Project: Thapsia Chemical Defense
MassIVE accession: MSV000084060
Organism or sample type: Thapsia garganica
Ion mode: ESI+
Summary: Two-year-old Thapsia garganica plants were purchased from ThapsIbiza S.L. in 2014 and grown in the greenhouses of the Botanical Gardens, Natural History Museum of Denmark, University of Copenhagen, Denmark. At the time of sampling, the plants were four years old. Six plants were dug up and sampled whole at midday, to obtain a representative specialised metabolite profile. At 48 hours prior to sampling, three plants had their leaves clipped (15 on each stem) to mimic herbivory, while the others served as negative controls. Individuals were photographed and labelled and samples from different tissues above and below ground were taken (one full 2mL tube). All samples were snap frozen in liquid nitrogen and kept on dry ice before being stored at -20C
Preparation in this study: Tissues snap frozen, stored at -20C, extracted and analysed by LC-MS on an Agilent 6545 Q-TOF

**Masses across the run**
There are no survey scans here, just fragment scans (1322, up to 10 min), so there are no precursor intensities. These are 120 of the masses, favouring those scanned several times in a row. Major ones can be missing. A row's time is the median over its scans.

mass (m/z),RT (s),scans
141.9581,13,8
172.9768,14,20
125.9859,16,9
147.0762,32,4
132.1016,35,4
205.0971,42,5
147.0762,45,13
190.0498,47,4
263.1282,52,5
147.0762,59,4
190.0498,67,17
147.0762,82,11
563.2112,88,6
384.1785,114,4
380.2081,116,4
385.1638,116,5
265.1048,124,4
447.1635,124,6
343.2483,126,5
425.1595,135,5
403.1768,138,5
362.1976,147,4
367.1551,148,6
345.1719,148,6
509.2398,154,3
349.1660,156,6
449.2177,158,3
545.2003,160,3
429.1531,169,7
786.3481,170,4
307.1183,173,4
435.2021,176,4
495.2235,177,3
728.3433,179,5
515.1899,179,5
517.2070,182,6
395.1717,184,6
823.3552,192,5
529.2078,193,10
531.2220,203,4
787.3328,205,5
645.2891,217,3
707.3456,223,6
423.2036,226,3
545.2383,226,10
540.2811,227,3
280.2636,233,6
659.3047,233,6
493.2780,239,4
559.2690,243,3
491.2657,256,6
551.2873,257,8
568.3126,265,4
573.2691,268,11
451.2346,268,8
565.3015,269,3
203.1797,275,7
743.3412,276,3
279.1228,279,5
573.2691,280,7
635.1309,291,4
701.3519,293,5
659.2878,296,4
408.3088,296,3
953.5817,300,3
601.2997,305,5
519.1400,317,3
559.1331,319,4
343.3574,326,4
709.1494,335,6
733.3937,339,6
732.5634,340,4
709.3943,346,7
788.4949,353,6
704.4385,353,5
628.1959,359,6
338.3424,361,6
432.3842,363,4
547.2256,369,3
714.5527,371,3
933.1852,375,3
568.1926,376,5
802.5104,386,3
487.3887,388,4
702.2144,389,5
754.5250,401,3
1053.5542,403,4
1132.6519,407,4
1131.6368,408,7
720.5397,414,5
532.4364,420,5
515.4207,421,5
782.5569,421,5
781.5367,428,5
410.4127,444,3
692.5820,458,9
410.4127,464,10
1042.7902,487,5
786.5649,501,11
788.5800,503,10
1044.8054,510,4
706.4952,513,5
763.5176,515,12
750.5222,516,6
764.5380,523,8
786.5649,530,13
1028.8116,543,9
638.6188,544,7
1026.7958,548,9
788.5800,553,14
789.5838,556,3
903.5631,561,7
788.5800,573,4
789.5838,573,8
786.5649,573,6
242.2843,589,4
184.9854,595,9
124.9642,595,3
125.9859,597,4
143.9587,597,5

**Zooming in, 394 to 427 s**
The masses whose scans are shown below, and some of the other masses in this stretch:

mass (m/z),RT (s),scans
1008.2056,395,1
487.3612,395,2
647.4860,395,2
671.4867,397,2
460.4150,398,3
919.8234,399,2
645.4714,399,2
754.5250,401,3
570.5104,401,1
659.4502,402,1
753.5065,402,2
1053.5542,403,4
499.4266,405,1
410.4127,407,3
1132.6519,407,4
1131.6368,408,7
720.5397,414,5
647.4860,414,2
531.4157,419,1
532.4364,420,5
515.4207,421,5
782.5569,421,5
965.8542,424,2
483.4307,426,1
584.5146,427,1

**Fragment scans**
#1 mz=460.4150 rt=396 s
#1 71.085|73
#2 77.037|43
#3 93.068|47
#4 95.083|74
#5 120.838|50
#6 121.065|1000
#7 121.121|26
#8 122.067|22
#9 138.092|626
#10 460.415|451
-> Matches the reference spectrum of N-Docosanoyltyramine. Formula C30H53NO2, ion [M+H]+, structure CCCCCCCCCCCCCCCCCCCCCC(=O)NCCc1ccc(O)cc1. The spectrum does not place double bonds or branches. Compound class: Benzenoids > Phenols.
Assigned peaks: 460.415 = precursor; 138.092 = C8H12NO+; 121.065 = C8H9O+; 71.085 = C5H11+

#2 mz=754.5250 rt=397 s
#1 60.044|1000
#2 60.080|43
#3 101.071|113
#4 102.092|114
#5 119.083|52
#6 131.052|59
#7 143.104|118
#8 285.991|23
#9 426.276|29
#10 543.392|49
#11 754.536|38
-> Low-mass fragments fit 102.092 C5H12NO+, 101.071 C4H9N2O+, 60.044 C2H6NO+.

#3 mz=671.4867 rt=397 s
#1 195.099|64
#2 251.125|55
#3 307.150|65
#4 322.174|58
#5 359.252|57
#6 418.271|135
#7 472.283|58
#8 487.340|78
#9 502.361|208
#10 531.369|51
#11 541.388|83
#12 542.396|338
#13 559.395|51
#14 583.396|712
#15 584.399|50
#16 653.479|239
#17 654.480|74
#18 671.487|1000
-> Tentative composition C39H68NaO7+.
Assigned peaks: 671.487 = precursor; 583.396 = C34H56NaO6+; 542.396 = C32H55NaO5+•; 541.388 = C32H54NaO5+; 531.369 = C32H51O6+; 359.252 = C21H36NaO3+; 307.150 = C15H24NaO5+; 251.125 = C12H20NaO4+; 195.099 = C9H16NaO3+

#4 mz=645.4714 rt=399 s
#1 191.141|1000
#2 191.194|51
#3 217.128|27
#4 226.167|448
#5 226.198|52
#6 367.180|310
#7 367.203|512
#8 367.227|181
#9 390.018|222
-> Tentative composition C37H66NaO7+. A better scan would help confirm this. Much of the strong signal is not assigned to this ion.

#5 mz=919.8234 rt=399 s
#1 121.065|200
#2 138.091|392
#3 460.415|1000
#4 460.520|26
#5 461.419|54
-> Elutes with scan 1, and the two masses fit one molecule, C30H53NO2, as [M+H]+ there and [2M+H]+ here. That would make the ion C60H107N2O4+.
Assigned peaks: 460.415 = C30H54NO2+; 138.091 = C8H12NO+; 121.065 = C8H9O+

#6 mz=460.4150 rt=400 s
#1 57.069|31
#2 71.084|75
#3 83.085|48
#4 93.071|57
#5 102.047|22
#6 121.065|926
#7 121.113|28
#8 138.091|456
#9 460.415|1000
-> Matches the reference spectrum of N-Docosanoyltyramine. Formula C30H53NO2, ion [M+H]+, structure CCCCCCCCCCCCCCCCCCCCCC(=O)NCCc1ccc(O)cc1. Chain isomers are possible. (Benzenoids / Phenols).
Assigned peaks: 460.415 = precursor; 138.091 = C8H12NO+; 121.065 = C8H9O+; 93.071 = C7H9+; 83.085 = C6H11+; 71.084 = C5H11+; 57.069 = C4H9+

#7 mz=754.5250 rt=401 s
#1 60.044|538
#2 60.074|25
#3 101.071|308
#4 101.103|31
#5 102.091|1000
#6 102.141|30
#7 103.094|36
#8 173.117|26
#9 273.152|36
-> Low-mass fragments fit 101.071 C4H9N2O+, 60.044 C2H6NO+.

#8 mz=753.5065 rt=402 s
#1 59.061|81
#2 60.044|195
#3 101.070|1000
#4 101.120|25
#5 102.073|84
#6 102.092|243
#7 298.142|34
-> Low-mass fragments fit 102.092 C5H12NO+, 101.070 C4H9N2O+, 60.044 C2H6NO+, 59.061 C2H7N2+.

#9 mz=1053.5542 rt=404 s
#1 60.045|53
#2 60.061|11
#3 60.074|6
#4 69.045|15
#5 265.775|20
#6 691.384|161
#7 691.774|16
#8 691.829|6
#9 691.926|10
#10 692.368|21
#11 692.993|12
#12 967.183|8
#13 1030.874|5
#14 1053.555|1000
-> Low-mass fragments fit 69.045 C3H5N2+, 60.045 C2H6NO+.

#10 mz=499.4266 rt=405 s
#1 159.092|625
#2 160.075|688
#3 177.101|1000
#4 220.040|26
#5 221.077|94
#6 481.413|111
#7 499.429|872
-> [M+H]+ of C32H54N2O2; probably N-behenoyl-5-hydroxytryptamide, CCCCCCCCCCCCCCCCCCCCCC(=O)NCCc1c[nH]c2ccc(O)cc12 or a near isomer. Likely class: Indoles and derivatives.
Assigned peaks: 499.429 = precursor; 481.413 = C32H53N2O+; 177.101 = C10H13N2O+; 160.075 = C10H10NO+; 159.092 = C10H11N2+

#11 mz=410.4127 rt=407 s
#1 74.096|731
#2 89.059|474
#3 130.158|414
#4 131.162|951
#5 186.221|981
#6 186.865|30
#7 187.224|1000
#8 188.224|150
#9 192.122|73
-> Low-mass fragments fit 130.158 C8H20N+, 89.059 C4H9O2+, 74.096 C4H12N+.

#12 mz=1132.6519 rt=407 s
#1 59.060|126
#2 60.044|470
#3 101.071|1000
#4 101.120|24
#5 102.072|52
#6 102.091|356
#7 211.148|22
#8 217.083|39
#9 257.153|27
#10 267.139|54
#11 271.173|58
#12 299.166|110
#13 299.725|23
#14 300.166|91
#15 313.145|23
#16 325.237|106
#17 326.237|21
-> Low-mass fragments fit 101.071 C4H9N2O+, 60.044 C2H6NO+, 59.060 C2H7N2+.

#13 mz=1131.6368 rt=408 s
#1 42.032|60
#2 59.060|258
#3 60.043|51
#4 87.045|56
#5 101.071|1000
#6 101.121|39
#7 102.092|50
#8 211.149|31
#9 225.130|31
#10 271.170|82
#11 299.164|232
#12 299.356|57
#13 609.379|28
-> Low-mass fragments fit 101.071 C4H9N2O+, 87.045 C4H7O2+, 60.043 C2H6NO+, 59.060 C2H7N2+.

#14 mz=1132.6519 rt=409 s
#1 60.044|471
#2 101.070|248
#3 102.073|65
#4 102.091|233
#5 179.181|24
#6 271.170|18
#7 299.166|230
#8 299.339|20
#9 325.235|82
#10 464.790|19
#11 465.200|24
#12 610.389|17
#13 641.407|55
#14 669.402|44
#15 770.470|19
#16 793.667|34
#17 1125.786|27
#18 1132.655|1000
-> Low-mass fragments fit 101.070 C4H9N2O+, 60.044 C2H6NO+.

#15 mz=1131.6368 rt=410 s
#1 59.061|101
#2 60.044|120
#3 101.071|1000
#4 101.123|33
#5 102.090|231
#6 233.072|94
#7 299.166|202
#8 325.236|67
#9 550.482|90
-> Low-mass fragments fit 101.071 C4H9N2O+, 60.044 C2H6NO+, 59.061 C2H7N2+.

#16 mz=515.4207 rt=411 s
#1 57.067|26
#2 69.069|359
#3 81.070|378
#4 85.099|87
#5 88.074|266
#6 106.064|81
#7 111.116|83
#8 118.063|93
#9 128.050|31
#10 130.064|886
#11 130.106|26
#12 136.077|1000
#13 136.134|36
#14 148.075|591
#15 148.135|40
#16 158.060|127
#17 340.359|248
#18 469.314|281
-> Ion C32H55N2O3+, likely [M+H]+ of C32H54N2O3; structure open.
Assigned peaks: 158.060 = C10H8NO+; 148.075 = C9H10NO+; 130.064 = C9H8N+; 111.116 = C8H15+; 106.064 = C7H8N+; 81.070 = C6H9+; 69.069 = C5H9+

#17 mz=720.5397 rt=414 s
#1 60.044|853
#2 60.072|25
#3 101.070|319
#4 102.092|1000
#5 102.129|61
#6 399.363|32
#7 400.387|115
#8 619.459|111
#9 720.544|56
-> Low-mass fragments fit 102.092 C5H12NO+, 101.070 C4H9N2O+, 60.044 C2H6NO+.

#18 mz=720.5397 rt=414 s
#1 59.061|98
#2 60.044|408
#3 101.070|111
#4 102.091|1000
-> Low-mass fragments fit 101.070 C4H9N2O+, 60.044 C2H6NO+, 59.061 C2H7N2+.

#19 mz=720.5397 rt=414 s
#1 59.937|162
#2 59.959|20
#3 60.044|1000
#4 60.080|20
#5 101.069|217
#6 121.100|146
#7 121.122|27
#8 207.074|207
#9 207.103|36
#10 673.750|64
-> Low-mass fragments fit 121.100 C9H13+, 60.044 C2H6NO+.

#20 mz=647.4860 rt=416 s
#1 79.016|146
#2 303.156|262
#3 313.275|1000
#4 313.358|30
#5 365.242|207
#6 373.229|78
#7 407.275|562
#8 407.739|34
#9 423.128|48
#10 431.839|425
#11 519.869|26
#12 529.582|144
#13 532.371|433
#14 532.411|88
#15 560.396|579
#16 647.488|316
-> Tentative composition C37H68NaO7+. This ion alone may not settle the call.
Assigned peaks: 647.488 = precursor; 532.371 = C30H53NaO6+•; 407.275 = C22H40NaO5+; 313.275 = C19H37O3+; 303.156 = C16H24NaO4+; 79.016 = C3H4NaO+

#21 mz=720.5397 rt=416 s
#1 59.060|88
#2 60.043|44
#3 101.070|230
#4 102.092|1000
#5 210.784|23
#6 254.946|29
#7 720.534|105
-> Low-mass fragments fit 102.092 C5H12NO+, 101.070 C4H9N2O+, 59.060 C2H7N2+.

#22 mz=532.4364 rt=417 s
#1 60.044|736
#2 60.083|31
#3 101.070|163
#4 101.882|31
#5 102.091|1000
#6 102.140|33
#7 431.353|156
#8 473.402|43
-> Low-mass fragments fit 101.070 C4H9N2O+, 60.044 C2H6NO+.

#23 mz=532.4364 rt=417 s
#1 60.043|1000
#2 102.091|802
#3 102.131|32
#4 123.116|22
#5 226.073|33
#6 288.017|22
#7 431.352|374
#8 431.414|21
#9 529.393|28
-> Ranked ion formulas (unconfirmed): C33H58NO4+ 0.77. Under C33H58NO4+: assigned ions: 431.352 C28H47O3+, 102.091 C5H12NO+, 60.043 C2H6NO+.

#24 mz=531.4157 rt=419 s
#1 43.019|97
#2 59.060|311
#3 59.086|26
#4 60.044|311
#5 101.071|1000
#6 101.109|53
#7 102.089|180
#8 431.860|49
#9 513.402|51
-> Ion C32H55N2O4+; neutral C32H54N2O4, RDBE 7; structure open.
Assigned peaks: 513.402 = C32H53N2O3+; 101.071 = C4H9N2O+; 60.044 = C2H6NO+; 59.060 = C2H7N2+; 43.019 = C2H3O+

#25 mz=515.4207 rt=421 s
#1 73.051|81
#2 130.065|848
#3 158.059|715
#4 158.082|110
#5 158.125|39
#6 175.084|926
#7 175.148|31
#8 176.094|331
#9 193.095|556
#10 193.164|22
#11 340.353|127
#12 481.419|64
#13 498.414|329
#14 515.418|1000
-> Tentative composition C32H55N2O3+.
Assigned peaks: 515.418 = precursor; 498.414 = C32H54N2O2+•; 176.094 = C10H12N2O+•; 158.082 = C10H10N2+•; 158.059 = C10H8NO+; 130.065 = C9H8N+

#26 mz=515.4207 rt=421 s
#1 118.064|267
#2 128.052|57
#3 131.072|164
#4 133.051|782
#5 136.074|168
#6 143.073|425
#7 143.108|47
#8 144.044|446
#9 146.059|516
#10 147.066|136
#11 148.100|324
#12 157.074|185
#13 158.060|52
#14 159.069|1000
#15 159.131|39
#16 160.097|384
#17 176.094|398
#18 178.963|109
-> Ion formula C32H55N2O3+; adduct and structure open. A better scan would help confirm this.
Assigned peaks: 176.094 = C10H12N2O+•; 160.097 = C7H14NO3+; 158.060 = C10H8NO+; 148.100 = C9H12N2+•; 146.059 = C9H8NO+; 144.044 = C9H6NO+; 143.073 = C10H9N+•; 133.051 = C8H7NO+•; 131.072 = C9H9N+•; 118.064 = C8H8N+
Chance of each structure for C32H54N2O3 [M+H]+: 22-hydroxy-N-[2-(5-hydroxy-1H-indol-3-yl)ethyl]docosanamide, O=C(CCCCCCCCCCCCCCCCCCCCCO)NCCc1c[nH]c2ccc(O)cc12 0.17; [2-(5-hydroxy-1H-indol-3-yl)ethylamino] docosanoate, CCCCCCCCCCCCCCCCCCCCCC(=O)ONCCc1c[nH]c2ccc(O)cc12 0.05; something else 0.78

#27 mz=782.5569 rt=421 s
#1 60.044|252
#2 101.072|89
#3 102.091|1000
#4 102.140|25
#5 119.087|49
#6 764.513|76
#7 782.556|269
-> Low-mass fragments fit 101.072 C4H9N2O+, 60.044 C2H6NO+.

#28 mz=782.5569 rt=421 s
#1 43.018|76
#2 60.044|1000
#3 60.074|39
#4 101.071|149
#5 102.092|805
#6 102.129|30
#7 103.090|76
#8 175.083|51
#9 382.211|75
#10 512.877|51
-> Low-mass fragments fit 101.071 C4H9N2O+, 60.044 C2H6NO+, 43.018 C2H3O+.

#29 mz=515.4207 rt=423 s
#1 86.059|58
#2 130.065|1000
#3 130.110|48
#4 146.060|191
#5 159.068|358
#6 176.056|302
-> Ion formula C32H55N2O3+; adduct and structure open. A better scan would help confirm this.
Assigned peaks: 159.068 = C10H9NO+•; 146.060 = C9H8NO+; 130.065 = C9H8N+; 86.059 = C4H8NO+
Chance of each structure for C32H54N2O3 [M+H]+: 22-hydroxy-N-[2-(5-hydroxy-1H-indol-3-yl)ethyl]docosanamide, O=C(CCCCCCCCCCCCCCCCCCCCCO)NCCc1c[nH]c2ccc(O)cc12 0.17; [2-(5-hydroxy-1H-indol-3-yl)ethylamino] docosanoate, CCCCCCCCCCCCCCCCCCCCCC(=O)ONCCc1c[nH]c2ccc(O)cc12 0.05; something else 0.78

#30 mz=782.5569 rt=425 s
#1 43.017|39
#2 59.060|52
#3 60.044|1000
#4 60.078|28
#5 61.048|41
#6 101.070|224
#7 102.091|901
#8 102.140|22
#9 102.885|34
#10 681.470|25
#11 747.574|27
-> Low-mass fragments fit 101.070 C4H9N2O+, 60.044 C2H6NO+, 59.060 C2H7N2+.

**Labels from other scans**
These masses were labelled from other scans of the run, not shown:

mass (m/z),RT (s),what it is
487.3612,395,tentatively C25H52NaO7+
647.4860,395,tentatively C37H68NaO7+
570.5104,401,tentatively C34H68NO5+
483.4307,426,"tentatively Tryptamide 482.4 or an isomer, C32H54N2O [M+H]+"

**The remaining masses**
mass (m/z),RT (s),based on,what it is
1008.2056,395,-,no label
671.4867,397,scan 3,tentatively C39H68NaO7+
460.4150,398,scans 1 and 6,"putatively N-Docosanoyltyramine or an isomer, C30H53NO2 [M+H]+"
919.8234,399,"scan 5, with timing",probably [2M+H]+ of the molecule that gives 460.4150 (putatively N-Docosanoyltyramine or an isomer)
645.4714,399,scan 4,tentatively C37H66NaO7+ (the spectrum may be mixed)
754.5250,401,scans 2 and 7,no label
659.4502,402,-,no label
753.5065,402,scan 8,no label
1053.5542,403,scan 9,no label
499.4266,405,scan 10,"likely N-behenoyl-5-hydroxytryptamide or an isomer, C32H54N2O2 [M+H]+"
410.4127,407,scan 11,no label
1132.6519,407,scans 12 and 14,no label
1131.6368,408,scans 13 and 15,no label
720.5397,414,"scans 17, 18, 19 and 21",no label
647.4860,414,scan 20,tentatively C37H68NaO7+
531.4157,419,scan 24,C32H55N2O4+
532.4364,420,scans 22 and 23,no label
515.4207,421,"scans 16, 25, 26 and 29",probably C32H54N2O3 [M+H]+
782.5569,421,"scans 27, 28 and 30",no label
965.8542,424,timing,probably [2M+H]+ of the molecule that gives 483.4307 (tentatively Tryptamide 482.4 or an isomer)
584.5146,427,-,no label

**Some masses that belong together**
- At 398 s, 2 masses probably come from one molecule, putatively N-Docosanoyltyramine or an isomer (C30H53NO2): 460.4150 [M+H]+ and 919.8234 [2M+H]+.
- At 426 s, 2 masses probably come from one molecule, tentatively Tryptamide 482.4 or an isomer (C32H54N2O): 483.4307 [M+H]+ and 965.8542 [2M+H]+.